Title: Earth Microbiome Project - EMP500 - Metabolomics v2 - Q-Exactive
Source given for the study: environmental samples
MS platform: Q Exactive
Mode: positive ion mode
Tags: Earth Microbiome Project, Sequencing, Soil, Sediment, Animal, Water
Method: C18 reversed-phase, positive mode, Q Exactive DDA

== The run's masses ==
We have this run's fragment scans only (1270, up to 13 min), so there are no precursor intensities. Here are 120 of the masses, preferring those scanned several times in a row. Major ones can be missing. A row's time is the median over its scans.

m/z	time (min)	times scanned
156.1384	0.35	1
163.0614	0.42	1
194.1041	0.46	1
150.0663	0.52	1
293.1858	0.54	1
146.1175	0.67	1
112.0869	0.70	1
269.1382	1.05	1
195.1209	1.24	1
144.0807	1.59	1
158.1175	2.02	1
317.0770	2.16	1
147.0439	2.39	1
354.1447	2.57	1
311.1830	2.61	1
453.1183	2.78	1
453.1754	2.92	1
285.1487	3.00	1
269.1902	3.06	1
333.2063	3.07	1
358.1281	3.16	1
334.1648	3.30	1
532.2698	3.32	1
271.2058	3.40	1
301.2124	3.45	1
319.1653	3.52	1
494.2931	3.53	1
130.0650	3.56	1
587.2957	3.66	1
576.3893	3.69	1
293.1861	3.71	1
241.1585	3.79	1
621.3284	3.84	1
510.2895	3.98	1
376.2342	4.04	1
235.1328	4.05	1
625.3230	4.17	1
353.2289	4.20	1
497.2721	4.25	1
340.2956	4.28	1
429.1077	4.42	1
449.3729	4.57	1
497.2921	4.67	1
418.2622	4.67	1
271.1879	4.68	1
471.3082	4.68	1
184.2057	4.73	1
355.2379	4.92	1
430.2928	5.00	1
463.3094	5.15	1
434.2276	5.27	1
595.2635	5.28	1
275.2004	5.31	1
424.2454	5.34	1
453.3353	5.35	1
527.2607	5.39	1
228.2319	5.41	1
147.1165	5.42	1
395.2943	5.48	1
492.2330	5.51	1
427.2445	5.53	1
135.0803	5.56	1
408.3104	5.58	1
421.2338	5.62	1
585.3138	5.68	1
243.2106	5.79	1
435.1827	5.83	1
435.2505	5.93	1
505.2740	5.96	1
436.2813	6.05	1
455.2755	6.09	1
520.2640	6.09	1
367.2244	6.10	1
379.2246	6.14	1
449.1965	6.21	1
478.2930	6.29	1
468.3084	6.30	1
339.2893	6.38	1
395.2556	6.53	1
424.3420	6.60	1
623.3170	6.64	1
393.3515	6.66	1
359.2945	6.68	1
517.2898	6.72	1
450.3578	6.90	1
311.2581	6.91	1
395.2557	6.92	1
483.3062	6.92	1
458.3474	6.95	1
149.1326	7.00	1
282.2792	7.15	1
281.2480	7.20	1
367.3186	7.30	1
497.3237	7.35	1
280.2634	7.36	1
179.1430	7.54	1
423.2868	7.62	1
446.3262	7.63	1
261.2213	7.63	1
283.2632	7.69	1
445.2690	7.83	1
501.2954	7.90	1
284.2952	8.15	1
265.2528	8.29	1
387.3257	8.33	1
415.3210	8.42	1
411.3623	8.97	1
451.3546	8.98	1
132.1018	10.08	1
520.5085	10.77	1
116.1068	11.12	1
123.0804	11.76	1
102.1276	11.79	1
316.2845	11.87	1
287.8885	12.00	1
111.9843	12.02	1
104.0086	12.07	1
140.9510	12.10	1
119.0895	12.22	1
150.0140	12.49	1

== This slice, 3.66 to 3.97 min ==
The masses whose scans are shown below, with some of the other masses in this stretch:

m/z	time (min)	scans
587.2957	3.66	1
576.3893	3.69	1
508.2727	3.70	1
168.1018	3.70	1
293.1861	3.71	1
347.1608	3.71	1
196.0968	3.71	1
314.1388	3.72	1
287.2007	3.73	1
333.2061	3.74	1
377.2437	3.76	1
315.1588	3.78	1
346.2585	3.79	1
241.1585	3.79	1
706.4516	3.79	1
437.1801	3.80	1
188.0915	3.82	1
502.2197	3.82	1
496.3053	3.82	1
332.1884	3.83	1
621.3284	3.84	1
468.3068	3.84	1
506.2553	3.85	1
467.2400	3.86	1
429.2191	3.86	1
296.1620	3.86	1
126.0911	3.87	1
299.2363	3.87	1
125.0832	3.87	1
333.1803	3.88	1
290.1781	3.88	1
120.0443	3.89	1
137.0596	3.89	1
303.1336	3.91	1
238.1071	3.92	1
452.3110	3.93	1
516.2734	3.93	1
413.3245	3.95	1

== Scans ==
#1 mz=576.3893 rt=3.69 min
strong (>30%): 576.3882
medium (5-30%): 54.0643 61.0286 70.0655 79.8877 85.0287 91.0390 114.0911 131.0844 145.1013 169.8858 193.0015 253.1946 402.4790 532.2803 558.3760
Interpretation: C33H54NO7+; most likely C33H53NO7 as [M+H]+. No structure assigned.
Candidates for C33H53NO7 [M+H]+, with the chance of each:
  3beta-{O-glucopyranosyloxy}-22alphaN-spirosol-5-ene, CC1CCC2(NC1)OC1CC3C4CC=C5CC(OC6OC(CO)C(O)C(O)C6O)CCC5(C)C4CCC3(C)C1C2C, p=0.39
  something else, p=0.61
Peak formulas, by exact mass:
  61.0286 = C2H5O2+
  70.0655 = C4H8N+
  85.0287 = C4H5O2+
  91.0390 = C3H7O3+
  114.0911 = C6H12NO+
  145.1013 = C11H13+
  253.1946 = C19H25+
  576.3882 = precursor

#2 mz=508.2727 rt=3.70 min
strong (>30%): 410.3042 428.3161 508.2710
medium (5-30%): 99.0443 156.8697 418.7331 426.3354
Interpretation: Ion formula C27H42NO6S+; adduct and structure open. Likely class: Steroids and steroid derivatives.
Peak formulas, by exact mass:
  99.0443 = C5H7O2+
  410.3042 = C27H40NO2+
  428.3161 = C27H42NO3+
  508.2710 = precursor

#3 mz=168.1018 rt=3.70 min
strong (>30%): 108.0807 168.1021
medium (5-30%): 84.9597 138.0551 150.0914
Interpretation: Ion formula C9H14NO2+; adduct and structure open.
Peak formulas, by exact mass:
  108.0807 = C7H10N+
  138.0551 = C7H8NO2+
  150.0914 = C9H12NO+
  168.1021 = precursor

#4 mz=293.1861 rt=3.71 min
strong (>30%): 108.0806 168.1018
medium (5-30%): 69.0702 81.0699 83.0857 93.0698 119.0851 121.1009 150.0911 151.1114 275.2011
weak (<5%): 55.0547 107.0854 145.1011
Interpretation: Ion formula C16H25N2O3+; adduct and structure open.
Peak formulas, by exact mass:
  55.0547 = C4H7+
  69.0702 = C5H9+
  81.0699 = C6H9+
  83.0857 = C6H11+
  93.0698 = C7H9+
  107.0854 = C8H11+
  108.0806 = C7H10N+
  119.0851 = C9H11+
  121.1009 = C9H13+
  145.1011 = C11H13+
  150.0911 = C9H12NO+
  151.1114 = C10H15O+
  168.1018 = C9H14NO2+

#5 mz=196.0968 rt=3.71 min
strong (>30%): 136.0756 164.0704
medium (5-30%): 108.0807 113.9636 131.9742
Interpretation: Ion formula C10H14NO3+; adduct and structure open.
Peak formulas, by exact mass:
  108.0807 = C7H10N+
  136.0756 = C8H10NO+
  164.0704 = C9H10NO2+

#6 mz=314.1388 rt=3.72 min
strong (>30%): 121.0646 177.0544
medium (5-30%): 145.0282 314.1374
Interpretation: Ion formula C18H20NO4+; adduct and structure open. Likely class: Phenols.
Peak formulas, by exact mass:
  121.0646 = C8H9O+
  145.0282 = C9H5O2+
  177.0544 = C10H9O3+
  314.1374 = precursor

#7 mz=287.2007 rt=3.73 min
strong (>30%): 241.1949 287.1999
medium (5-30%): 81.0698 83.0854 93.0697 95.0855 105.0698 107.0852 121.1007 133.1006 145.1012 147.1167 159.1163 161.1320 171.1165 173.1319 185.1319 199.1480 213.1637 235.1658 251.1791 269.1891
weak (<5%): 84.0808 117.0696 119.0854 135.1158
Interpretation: Ion formula C19H27O2+; adduct and structure open.
Peak formulas, by exact mass:
  81.0698 = C6H9+
  83.0854 = C6H11+
  93.0697 = C7H9+
  95.0855 = C7H11+
  105.0698 = C8H9+
  107.0852 = C8H11+
  117.0696 = C9H9+
  119.0854 = C9H11+
  121.1007 = C9H13+
  133.1006 = C10H13+
  145.1012 = C11H13+
  147.1167 = C11H15+
  159.1163 = C12H15+
  161.1320 = C12H17+
  171.1165 = C13H15+
  173.1319 = C13H17+
  185.1319 = C14H17+
  199.1480 = C15H19+
  213.1637 = C16H21+
  241.1949 = C18H25+
  251.1791 = C19H23+
  269.1891 = C19H25O+
  287.1999 = precursor

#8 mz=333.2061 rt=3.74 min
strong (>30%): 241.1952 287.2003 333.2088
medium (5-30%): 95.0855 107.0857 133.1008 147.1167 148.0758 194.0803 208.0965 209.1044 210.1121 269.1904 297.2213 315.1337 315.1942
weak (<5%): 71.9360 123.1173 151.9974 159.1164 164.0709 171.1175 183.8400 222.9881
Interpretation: Ion formula C20H29O4+; adduct and structure open.
Peak formulas, by exact mass:
  95.0855 = C7H11+
  107.0857 = C8H11+
  123.1173 = C9H15+
  133.1008 = C10H13+
  147.1167 = C11H15+
  159.1164 = C12H15+
  171.1175 = C13H15+
  241.1952 = C18H25+
  269.1904 = C19H25O+
  287.2003 = C19H27O2+
  333.2088 = precursor

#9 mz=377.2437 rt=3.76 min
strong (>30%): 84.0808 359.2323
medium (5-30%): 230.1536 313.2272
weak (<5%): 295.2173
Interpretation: Best ion formula, uncertain: C21H33N2O4+.
Peak formulas, by exact mass:
  84.0808 = C5H10N+
  230.1536 = C15H20NO+
  295.2173 = C20H27N2+
  313.2272 = C20H29N2O+
  359.2323 = C21H31N2O3+

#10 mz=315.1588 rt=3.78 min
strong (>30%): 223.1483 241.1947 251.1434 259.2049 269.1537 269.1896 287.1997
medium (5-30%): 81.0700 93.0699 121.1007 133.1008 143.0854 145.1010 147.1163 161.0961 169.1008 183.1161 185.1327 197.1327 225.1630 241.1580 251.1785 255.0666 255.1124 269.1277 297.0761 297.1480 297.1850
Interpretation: Ion formula C19H23O4+; adduct and structure open.
Candidates, with the chance of each:
  Gibberellin A4, C=C1CC23CC1CCC2C12CCC(O)C(C)(C(=O)O1)C2C3C(=O)O as [M+H-H2O]+, p=0.08
  2,3-Didehydro-gibberellin A9, C=C1CC23CC1CCC2C12CC=CC(C)(C(=O)O1)C2C3C(=O)O as [M+H]+, p=0.04
  something else, p=0.88
Peak formulas, by exact mass:
  81.0700 = C6H9+
  93.0699 = C7H9+
  121.1007 = C9H13+
  133.1008 = C10H13+
  143.0854 = C11H11+
  145.1010 = C11H13+
  147.1163 = C11H15+
  161.0961 = C11H13O+
  169.1008 = C13H13+
  183.1161 = C14H15+
  185.1327 = C14H17+
  197.1327 = C15H17+
  223.1483 = C17H19+
  225.1630 = C17H21+
  241.1580 = C17H21O+
  251.1434 = C18H19O+
  269.1537 = C18H21O2+
  297.1480 = C19H21O3+

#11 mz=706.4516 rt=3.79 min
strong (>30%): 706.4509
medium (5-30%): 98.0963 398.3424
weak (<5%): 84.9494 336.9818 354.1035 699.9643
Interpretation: C39H64NO10+; most likely C39H63NO10 as [M+H]+. No structure assigned.
Peak formulas, by exact mass:
  98.0963 = C6H12N+
  398.3424 = C27H44NO+
  706.4509 = precursor

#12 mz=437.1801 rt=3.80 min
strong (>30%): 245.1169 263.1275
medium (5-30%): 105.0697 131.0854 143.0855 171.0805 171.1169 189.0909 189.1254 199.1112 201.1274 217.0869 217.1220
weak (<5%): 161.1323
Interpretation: C22H29O9+; most likely C22H28O9 as [M+H]+. No structure assigned.
Peak formulas, by exact mass:
  105.0697 = C8H9+
  131.0854 = C10H11+
  143.0855 = C11H11+
  161.1323 = C12H17+
  171.0805 = C12H11O+
  171.1169 = C13H15+
  189.0909 = C12H13O2+
  199.1112 = C14H15O+
  201.1274 = C14H17O+
  217.1220 = C14H17O2+
  245.1169 = C15H17O3+
  263.1275 = C15H19O4+

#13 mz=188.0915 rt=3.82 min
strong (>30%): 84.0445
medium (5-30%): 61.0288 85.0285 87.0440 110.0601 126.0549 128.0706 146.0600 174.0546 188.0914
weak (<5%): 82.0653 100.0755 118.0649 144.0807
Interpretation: Ion formula C8H14NO4+; adduct and structure open.
Candidates for C8H15NO5 [M+H-H2O]+, with the chance of each:
  2-(Acetylamino)-2,6-Dideoxy-Alpha-Galactopyranose, CC(=O)NC1C(O)OC(C)C(O)C1O, p=0.44
  N-(3,4,5-trihydroxy-6-methyloxan-2-yl)acetamide, CC(=O)NC1OC(C)C(O)C(O)C1O, p=0.05
  something else, p=0.51
Peak formulas, by exact mass:
  61.0288 = C2H5O2+
  82.0653 = C5H8N+
  84.0445 = C4H6NO+
  85.0285 = C4H5O2+
  87.0440 = C4H7O2+
  100.0755 = C5H10NO+
  110.0601 = C6H8NO+
  126.0549 = C6H8NO2+
  128.0706 = C6H10NO2+
  188.0914 = precursor

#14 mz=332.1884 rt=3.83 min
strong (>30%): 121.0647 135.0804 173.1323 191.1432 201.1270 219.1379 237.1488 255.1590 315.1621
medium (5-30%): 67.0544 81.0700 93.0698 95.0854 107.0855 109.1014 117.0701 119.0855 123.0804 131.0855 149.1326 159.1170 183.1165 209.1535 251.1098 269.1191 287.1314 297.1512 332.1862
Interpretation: Ion formula C16H30NO4S+; adduct and structure open.
Peak formulas, by exact mass:
  67.0544 = C5H7+
  81.0700 = C6H9+
  93.0698 = C7H9+
  95.0854 = C7H11+
  107.0855 = C8H11+
  109.1014 = C8H13+
  117.0701 = C9H9+
  119.0855 = C9H11+
  121.0647 = C8H9O+
  123.0804 = C8H11O+
  131.0855 = C10H11+
  135.0804 = C9H11O+
  149.1326 = C11H17+
  159.1170 = C12H15+
  173.1323 = C13H17+
  183.1165 = C14H15+
  191.1432 = C13H19O+
  201.1270 = C14H17O+
  209.1535 = C13H21O2+
  219.1379 = C14H19O2+
  237.1488 = C14H21O3+
  251.1098 = C14H19O2S+
  255.1590 = C14H23O4+
  287.1314 = C14H23O4S+
  297.1512 = C16H25O3S+
  315.1621 = C16H27O4S+
  332.1862 = precursor

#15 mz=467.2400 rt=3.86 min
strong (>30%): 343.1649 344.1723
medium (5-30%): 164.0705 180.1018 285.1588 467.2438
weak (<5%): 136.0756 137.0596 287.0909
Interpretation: Ion formula C26H36NaO6+; adduct and structure open. This ion alone may not settle the call. Some main peaks are unassigned, so the spectrum may be mixed.

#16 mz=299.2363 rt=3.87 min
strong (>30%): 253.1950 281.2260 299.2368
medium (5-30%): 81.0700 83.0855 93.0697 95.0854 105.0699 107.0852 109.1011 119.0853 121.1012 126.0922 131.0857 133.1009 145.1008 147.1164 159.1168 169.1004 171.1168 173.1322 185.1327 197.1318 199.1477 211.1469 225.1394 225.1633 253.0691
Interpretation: Ion formula C21H31O+; adduct and structure open.
Peak formulas, by exact mass:
  81.0700 = C6H9+
  83.0855 = C6H11+
  93.0697 = C7H9+
  95.0854 = C7H11+
  105.0699 = C8H9+
  107.0852 = C8H11+
  109.1011 = C8H13+
  119.0853 = C9H11+
  121.1012 = C9H13+
  131.0857 = C10H11+
  133.1009 = C10H13+
  145.1008 = C11H13+
  147.1164 = C11H15+
  159.1168 = C12H15+
  169.1004 = C13H13+
  171.1168 = C13H15+
  173.1322 = C13H17+
  185.1327 = C14H17+
  197.1318 = C15H17+
  199.1477 = C15H19+
  225.1633 = C17H21+
  253.1950 = C19H25+
  281.2260 = C21H29+
  299.2368 = precursor

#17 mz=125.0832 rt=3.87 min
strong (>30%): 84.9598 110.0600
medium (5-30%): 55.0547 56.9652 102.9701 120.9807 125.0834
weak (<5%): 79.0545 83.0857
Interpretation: Fragments with one fitting formula: 110.0600 C6H8NO+, 55.0547 C4H7+.

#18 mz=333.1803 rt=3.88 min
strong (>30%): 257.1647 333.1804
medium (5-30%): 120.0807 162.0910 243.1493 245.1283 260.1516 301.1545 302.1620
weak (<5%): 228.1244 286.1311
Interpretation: C18H25N2O4+; most likely C18H24N2O4 as [M+H]+. No structure assigned.
Peak formulas, by exact mass:
  120.0807 = C8H10N+
  162.0910 = C10H12NO+
  243.1493 = C15H19N2O+
  245.1283 = C14H17N2O2+
  257.1647 = C16H21N2O+
  301.1545 = C17H21N2O3+
  302.1620 = C17H22N2O3+•
  333.1804 = precursor

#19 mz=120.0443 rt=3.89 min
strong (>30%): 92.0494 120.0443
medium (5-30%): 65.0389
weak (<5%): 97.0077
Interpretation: Ion formula C7H6NO+; adduct and structure open.
Peak formulas, by exact mass:
  65.0389 = C5H5+
  92.0494 = C6H6N+
  120.0443 = precursor

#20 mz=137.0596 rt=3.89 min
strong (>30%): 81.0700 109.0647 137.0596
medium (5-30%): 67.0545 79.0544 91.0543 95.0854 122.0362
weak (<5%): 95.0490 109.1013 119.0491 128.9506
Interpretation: Ion formula C8H9O2+; adduct and structure open.
Peak formulas, by exact mass:
  67.0545 = C5H7+
  79.0544 = C6H7+
  81.0700 = C6H9+
  91.0543 = C7H7+
  95.0490 = C6H7O+
  109.0647 = C7H9O+
  119.0491 = C8H7O+
  137.0596 = precursor

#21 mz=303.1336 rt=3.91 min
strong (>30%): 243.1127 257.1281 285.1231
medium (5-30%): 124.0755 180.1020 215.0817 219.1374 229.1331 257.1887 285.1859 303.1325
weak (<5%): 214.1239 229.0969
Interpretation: C16H19N2O4+; most likely C16H18N2O4 as [M+H]+. No structure assigned.
Candidates for C16H18N2O4 [M+H]+, with the chance of each:
  C=CC1=C(C)C(=CC2=C(C)C(CCC(=O)O)C(=O)N2)NC1=O, p=0.38
  C=CC1=C(C)C(=O)NC1=CC1=C(C)C(CCC(=O)O)C(=O)N1, p=0.35
  something else, p=0.27
Peak formulas, by exact mass:
  124.0755 = C7H10NO+
  180.1020 = C10H14NO2+
  215.0817 = C12H11N2O2+
  219.1374 = C14H19O2+
  229.0969 = C13H13N2O2+
  229.1331 = C14H17N2O+
  243.1127 = C14H15N2O2+
  257.1281 = C15H17N2O2+
  285.1231 = C16H17N2O3+
  303.1325 = precursor

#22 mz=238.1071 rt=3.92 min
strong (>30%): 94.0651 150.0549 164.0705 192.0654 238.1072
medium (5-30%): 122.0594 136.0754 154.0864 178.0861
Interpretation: Ion formula C12H16NO4+; adduct and structure open.
Peak formulas, by exact mass:
  94.0651 = C6H8N+
  122.0594 = C7H8NO+
  136.0754 = C8H10NO+
  150.0549 = C8H8NO2+
  154.0864 = C8H12NO2+
  164.0705 = C9H10NO2+
  178.0861 = C10H12NO2+
  192.0654 = C10H10NO3+
  238.1072 = precursor

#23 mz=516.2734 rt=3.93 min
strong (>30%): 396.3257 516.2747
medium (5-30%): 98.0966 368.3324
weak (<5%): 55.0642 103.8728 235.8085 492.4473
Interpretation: Best ion formula, uncertain: C27H43NNaO5S+. This ion alone may not settle the call.

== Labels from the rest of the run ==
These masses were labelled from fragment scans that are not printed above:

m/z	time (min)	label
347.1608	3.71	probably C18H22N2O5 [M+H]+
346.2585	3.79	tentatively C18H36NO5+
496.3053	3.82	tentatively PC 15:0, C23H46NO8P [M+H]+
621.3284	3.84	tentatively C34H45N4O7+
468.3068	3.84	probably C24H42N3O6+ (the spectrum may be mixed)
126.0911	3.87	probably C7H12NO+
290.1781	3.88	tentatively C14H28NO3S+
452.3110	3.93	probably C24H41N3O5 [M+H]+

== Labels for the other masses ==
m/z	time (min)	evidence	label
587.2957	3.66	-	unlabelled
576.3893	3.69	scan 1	probably C33H53NO7 [M+H]+
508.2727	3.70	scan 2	C27H42NO6S+
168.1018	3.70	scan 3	C9H14NO2+
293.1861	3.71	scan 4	C16H25N2O3+
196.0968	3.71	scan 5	C10H14NO3+
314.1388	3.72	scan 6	C18H20NO4+
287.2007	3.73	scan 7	C19H27O2+
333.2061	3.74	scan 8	C20H29O4+
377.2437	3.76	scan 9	tentatively C21H33N2O4+
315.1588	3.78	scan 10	C19H23O4+
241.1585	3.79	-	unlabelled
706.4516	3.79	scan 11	probably C39H63NO10 [M+H]+
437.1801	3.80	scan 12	probably C22H28O9 [M+H]+
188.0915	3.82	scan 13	C8H14NO4+
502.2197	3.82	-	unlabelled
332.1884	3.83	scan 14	C16H30NO4S+
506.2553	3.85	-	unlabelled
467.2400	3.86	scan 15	probably C26H36NaO6+ (the spectrum may be mixed)
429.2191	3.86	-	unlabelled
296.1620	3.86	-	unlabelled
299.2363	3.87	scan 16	C21H31O+
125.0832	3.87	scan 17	unlabelled
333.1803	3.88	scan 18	probably C18H24N2O4 [M+H]+
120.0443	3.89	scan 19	C7H6NO+
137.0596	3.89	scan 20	C8H9O2+
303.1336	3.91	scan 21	probably C16H18N2O4 [M+H]+
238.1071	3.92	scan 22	C12H16NO4+
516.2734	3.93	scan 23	tentatively C27H43NNaO5S+
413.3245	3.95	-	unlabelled